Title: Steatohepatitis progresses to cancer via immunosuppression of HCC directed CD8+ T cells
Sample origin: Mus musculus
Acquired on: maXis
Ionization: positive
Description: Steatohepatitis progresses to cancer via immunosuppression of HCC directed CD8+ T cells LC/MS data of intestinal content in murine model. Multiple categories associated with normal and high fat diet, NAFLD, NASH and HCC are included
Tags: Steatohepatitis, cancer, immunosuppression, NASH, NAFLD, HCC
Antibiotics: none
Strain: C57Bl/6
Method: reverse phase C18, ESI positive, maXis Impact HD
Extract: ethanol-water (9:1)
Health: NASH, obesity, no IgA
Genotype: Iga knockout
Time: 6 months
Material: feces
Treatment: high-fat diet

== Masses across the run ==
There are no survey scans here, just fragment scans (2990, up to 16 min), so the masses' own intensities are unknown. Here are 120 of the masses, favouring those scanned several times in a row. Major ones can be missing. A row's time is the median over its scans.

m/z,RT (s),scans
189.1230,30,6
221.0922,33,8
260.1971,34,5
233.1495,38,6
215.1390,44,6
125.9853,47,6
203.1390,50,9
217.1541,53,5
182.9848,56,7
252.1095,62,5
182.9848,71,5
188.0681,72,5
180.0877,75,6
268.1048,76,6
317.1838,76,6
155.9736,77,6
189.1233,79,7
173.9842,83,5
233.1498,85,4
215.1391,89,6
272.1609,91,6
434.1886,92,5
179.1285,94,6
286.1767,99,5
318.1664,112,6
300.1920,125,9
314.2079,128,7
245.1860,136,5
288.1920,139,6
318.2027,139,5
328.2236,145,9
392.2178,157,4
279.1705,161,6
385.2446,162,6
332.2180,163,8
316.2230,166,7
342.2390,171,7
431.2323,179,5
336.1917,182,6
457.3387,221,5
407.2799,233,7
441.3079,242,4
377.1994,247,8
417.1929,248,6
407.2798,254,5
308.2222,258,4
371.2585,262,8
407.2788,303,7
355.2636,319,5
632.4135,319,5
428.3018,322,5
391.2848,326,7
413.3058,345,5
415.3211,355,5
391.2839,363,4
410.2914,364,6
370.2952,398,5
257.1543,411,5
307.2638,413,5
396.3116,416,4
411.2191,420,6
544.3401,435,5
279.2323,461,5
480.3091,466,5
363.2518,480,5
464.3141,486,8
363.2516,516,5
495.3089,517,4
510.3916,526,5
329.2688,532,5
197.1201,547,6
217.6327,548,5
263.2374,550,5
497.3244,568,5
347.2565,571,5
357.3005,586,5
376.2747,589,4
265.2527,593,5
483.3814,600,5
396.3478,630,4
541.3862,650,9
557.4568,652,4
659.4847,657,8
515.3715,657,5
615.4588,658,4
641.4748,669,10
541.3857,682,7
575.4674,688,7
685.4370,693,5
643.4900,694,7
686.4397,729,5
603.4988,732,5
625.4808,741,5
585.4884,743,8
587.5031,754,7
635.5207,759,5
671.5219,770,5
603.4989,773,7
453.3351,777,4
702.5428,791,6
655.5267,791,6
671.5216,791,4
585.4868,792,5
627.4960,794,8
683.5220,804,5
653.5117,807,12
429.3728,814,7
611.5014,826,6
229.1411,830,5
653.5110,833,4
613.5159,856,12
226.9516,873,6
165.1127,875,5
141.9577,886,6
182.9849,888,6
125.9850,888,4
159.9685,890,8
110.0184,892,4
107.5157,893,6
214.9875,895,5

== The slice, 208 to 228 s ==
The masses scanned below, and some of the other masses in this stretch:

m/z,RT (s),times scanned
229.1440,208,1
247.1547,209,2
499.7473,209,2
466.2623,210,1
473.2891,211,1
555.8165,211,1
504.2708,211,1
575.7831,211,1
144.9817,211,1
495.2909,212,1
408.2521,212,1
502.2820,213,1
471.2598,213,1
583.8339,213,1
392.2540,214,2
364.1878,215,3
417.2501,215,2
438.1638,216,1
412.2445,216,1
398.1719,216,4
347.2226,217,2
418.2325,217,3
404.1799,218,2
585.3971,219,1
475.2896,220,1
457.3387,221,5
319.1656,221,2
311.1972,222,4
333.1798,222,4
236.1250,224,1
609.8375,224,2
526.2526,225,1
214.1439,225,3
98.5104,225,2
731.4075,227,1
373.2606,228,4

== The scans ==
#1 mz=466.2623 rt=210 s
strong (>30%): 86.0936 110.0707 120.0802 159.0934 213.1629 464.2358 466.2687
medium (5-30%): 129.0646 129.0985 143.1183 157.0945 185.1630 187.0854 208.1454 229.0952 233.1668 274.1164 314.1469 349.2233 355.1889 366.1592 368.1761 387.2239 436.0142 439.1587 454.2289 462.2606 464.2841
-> Small ions: 120.0802 C8H10N+, 110.0707 C5H8N3+. Often a marker: 120.0802 (phenylalanine immonium), 110.0707 (histidine immonium); isomers are possible.

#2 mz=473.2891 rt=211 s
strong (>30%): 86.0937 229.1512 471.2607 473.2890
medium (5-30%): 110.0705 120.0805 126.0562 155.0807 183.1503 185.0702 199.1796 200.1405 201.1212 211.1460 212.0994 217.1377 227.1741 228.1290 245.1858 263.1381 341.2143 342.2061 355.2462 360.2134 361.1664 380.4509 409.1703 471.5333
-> Small ions: 120.0805 C8H10N+, 110.0705 C5H8N3+. Often a marker: 120.0805 (phenylalanine immonium), 110.0705 (histidine immonium); isomers are possible.

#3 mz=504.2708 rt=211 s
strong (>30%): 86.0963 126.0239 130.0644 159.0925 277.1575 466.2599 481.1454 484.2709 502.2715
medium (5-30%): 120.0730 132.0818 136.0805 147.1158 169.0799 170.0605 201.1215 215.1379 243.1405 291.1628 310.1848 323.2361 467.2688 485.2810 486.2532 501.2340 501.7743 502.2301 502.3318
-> Small ions: 147.1158 C11H15+, 130.0644 C9H8N+, 86.0963 C5H12N+. Often a marker: 130.0644 (indole methylene), 86.0963 (leucine or isoleucine immonium); isomers are possible.

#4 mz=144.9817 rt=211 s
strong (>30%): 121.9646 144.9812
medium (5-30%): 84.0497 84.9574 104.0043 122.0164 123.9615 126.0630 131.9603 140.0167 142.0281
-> Reads as inorganic or metal-containing ion. (p = 0.80)

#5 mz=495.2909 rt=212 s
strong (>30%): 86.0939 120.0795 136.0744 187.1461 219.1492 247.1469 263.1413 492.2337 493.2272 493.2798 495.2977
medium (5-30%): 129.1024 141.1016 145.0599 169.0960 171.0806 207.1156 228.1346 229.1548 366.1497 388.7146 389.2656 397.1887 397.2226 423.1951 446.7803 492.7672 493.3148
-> Small ions: 145.0599 C5H9N2O3+, 129.1024 C6H13N2O+.

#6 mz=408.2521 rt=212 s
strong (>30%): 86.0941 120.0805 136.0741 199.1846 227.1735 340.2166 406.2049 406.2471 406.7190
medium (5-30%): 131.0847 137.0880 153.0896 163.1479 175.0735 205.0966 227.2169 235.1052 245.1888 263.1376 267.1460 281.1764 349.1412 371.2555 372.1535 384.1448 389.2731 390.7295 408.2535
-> Small ions: 163.1479 C12H19+, 131.0847 C10H11+, 120.0805 C8H10N+. Often a marker: 120.0805 (phenylalanine immonium); isomers are possible.

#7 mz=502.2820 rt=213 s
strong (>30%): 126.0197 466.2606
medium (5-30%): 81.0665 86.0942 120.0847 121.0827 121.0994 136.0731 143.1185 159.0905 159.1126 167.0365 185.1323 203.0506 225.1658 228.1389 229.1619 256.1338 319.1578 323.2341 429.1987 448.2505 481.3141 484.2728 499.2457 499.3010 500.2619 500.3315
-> Tentative composition C25H44NO7S+. A better scan would help confirm this.

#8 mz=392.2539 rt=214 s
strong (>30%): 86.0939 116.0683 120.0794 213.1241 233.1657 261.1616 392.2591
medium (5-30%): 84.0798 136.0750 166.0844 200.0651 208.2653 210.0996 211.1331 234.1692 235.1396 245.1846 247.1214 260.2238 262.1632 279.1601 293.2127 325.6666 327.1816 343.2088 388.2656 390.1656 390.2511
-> Ion C21H34N3O4+, likely [M+H]+ of C21H33N3O4; structure open.

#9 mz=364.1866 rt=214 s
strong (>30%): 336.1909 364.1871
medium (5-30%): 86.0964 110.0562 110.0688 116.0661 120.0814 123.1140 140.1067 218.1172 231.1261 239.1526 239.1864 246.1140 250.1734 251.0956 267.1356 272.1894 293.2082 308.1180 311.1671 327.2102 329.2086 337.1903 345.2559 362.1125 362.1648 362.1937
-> Ion formula C18H26N3O5+; adduct and structure open. A better scan would help confirm this.

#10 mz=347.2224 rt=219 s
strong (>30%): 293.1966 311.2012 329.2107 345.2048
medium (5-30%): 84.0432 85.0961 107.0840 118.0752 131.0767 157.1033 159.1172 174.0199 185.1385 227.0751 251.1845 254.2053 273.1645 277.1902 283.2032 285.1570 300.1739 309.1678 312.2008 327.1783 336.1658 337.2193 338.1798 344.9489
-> Ion formula C21H31O4+; adduct and structure open.

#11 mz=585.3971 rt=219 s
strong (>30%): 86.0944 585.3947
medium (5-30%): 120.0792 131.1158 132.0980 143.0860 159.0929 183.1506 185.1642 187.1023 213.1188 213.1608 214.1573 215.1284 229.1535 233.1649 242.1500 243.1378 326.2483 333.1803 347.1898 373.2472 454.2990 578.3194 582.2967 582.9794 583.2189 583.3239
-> Tentative composition C28H53N6O7+.

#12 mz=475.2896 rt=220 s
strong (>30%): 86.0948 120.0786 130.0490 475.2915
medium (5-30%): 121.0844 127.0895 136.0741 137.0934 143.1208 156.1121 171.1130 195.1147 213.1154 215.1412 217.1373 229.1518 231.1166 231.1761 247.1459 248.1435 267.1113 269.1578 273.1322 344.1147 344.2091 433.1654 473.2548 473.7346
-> Small ions: 156.1121 C7H14N3O+, 130.0490 C5H8NO3+.

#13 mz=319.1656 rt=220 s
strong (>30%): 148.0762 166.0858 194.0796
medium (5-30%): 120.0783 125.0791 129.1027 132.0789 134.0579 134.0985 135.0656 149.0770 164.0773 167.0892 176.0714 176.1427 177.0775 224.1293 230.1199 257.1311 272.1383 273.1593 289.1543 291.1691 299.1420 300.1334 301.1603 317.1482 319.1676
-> Ion C17H23N2O4+, likely [M+H]+ of C17H22N2O4; structure open. A better scan would help confirm this. (p = 0.79).
Ranked candidates for C17H22N2O4 [M+H]+:
- CCc1c(Cc2[nH]c(C(=O)O)c(C)c2CC)[nH]c(C(=O)O)c1C (0.11)
- other (0.89)
Assigned peaks:
- 319.1676 = precursor
- 291.1691 = C16H23N2O3+ (loss of CO)
- 289.1543 = C16H21N2O3+ (loss of CH2O)
- 273.1593 = C16H21N2O2+ (loss of CH2O2)
- 194.0796 = C10H12NO3+
- 176.1427 = C12H18N+
- 166.0858 = C9H12NO2+
- 148.0762 = C9H10NO+
- 135.0656 = C5H11O4+
- 129.1027 = C6H13N2O+

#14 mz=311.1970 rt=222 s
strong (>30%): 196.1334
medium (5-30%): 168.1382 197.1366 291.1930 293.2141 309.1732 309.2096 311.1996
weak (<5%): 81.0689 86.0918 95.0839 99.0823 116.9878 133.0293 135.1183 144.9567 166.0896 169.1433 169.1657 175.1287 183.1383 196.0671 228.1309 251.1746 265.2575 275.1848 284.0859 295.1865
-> Ion C16H27N2O4+, likely [M+H]+ of C16H26N2O4; structure open. A better scan would help confirm this. (p = 0.76).
Assigned peaks:
- 196.1334 = C11H18NO2+
- 168.1382 = C10H18NO+

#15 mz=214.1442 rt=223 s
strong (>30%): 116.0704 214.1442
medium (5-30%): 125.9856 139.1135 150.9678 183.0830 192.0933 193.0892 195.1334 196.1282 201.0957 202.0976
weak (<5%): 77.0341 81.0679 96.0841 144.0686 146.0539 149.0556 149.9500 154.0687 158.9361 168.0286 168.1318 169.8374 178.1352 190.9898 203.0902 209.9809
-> Tentative composition C11H20NO3+. (p = 0.86).
Assigned peaks:
- 214.1442 = precursor
- 116.0704 = C5H10NO2+ (loss of C6H10O)

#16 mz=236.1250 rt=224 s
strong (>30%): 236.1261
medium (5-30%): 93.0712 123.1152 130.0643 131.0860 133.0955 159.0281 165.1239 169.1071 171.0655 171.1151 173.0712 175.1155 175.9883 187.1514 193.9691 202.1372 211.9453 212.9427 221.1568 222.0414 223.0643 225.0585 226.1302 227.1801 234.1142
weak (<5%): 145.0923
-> Tentative composition C11H19NNaO3+. This ion alone may not settle the call.

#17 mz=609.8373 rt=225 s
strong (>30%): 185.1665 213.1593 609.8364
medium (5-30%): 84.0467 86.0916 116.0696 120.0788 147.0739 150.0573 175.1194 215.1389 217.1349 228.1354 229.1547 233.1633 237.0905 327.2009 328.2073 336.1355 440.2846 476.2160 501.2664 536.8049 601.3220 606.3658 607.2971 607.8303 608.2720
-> Small ions: 116.0696 C5H10NO2+.

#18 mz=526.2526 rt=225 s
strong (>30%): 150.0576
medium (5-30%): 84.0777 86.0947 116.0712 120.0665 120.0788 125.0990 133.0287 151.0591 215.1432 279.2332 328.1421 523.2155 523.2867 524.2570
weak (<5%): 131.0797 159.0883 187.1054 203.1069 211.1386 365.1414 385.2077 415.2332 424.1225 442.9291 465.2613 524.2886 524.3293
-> Tentative composition C24H40N5O4S2+. (p = 0.53).
Ranked candidates for C24H39N5O4S2 [M+H]+:
- CCNCCCS(=O)(=O)NCC1(c2ccccc2)SC(NC(=O)C(C)(C)C)=NN1C(=O)C(C)(C)C (in silico) (0.11)
- CN(C)CCCS(=O)(=O)NCC1(c2ccccc2)SC(NC(=O)C(C)(C)C)=NN1C(=O)C(C)(C)C (0.03)
- other (0.86)
Assigned peaks:
- 385.2077 = C18H33N4OS2+
- 328.1421 = C13H22N5O3S+
- 215.1432 = C15H19O+
- 203.1069 = C13H15O2+
- 150.0576 = C5H12NO2S+
- 133.0287 = C8H5O2+
- 116.0712 = C5H10NO2+

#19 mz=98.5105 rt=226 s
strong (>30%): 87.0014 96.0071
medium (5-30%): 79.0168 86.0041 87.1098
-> Unknown.

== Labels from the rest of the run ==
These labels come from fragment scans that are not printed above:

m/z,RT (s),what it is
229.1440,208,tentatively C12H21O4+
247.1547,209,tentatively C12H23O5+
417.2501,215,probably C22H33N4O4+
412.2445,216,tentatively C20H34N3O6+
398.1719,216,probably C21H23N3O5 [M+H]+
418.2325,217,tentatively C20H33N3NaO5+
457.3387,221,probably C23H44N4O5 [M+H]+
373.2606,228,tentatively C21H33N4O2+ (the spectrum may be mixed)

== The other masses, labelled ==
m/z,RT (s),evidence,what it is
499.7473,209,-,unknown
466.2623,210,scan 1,unknown
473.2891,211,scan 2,unknown
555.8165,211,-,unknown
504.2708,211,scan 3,unknown
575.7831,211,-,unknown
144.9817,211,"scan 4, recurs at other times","probably an inorganic or metal-containing ion (perhaps background, or a peak's tail)"
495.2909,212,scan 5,unknown
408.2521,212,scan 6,unknown
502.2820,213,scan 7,tentatively C25H44NO7S+
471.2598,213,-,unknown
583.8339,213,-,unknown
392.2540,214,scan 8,probably C21H33N3O4 [M+H]+
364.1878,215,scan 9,probably C18H26N3O5+
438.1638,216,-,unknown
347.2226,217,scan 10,probably C21H31O4+
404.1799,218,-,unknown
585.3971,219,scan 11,tentatively C28H53N6O7+
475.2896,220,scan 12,unknown
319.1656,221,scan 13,probably C17H22N2O4 [M+H]+
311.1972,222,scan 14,probably C16H26N2O4 [M+H]+
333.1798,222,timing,probably [M+Na]+ of the molecule that gives 311.1972 (C16H26N2O4)
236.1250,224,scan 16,tentatively C11H19NNaO3+
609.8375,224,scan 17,unknown
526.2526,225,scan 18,tentatively C24H40N5O4S2+
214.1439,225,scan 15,tentatively C11H20NO3+
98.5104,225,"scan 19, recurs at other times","unknown (perhaps background, or a peak's tail)"
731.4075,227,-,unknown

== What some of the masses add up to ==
- At 222 s, 2 masses probably come from one molecule, C16H26N2O4: 311.1972 [M+H]+ and 333.1798 [M+Na]+.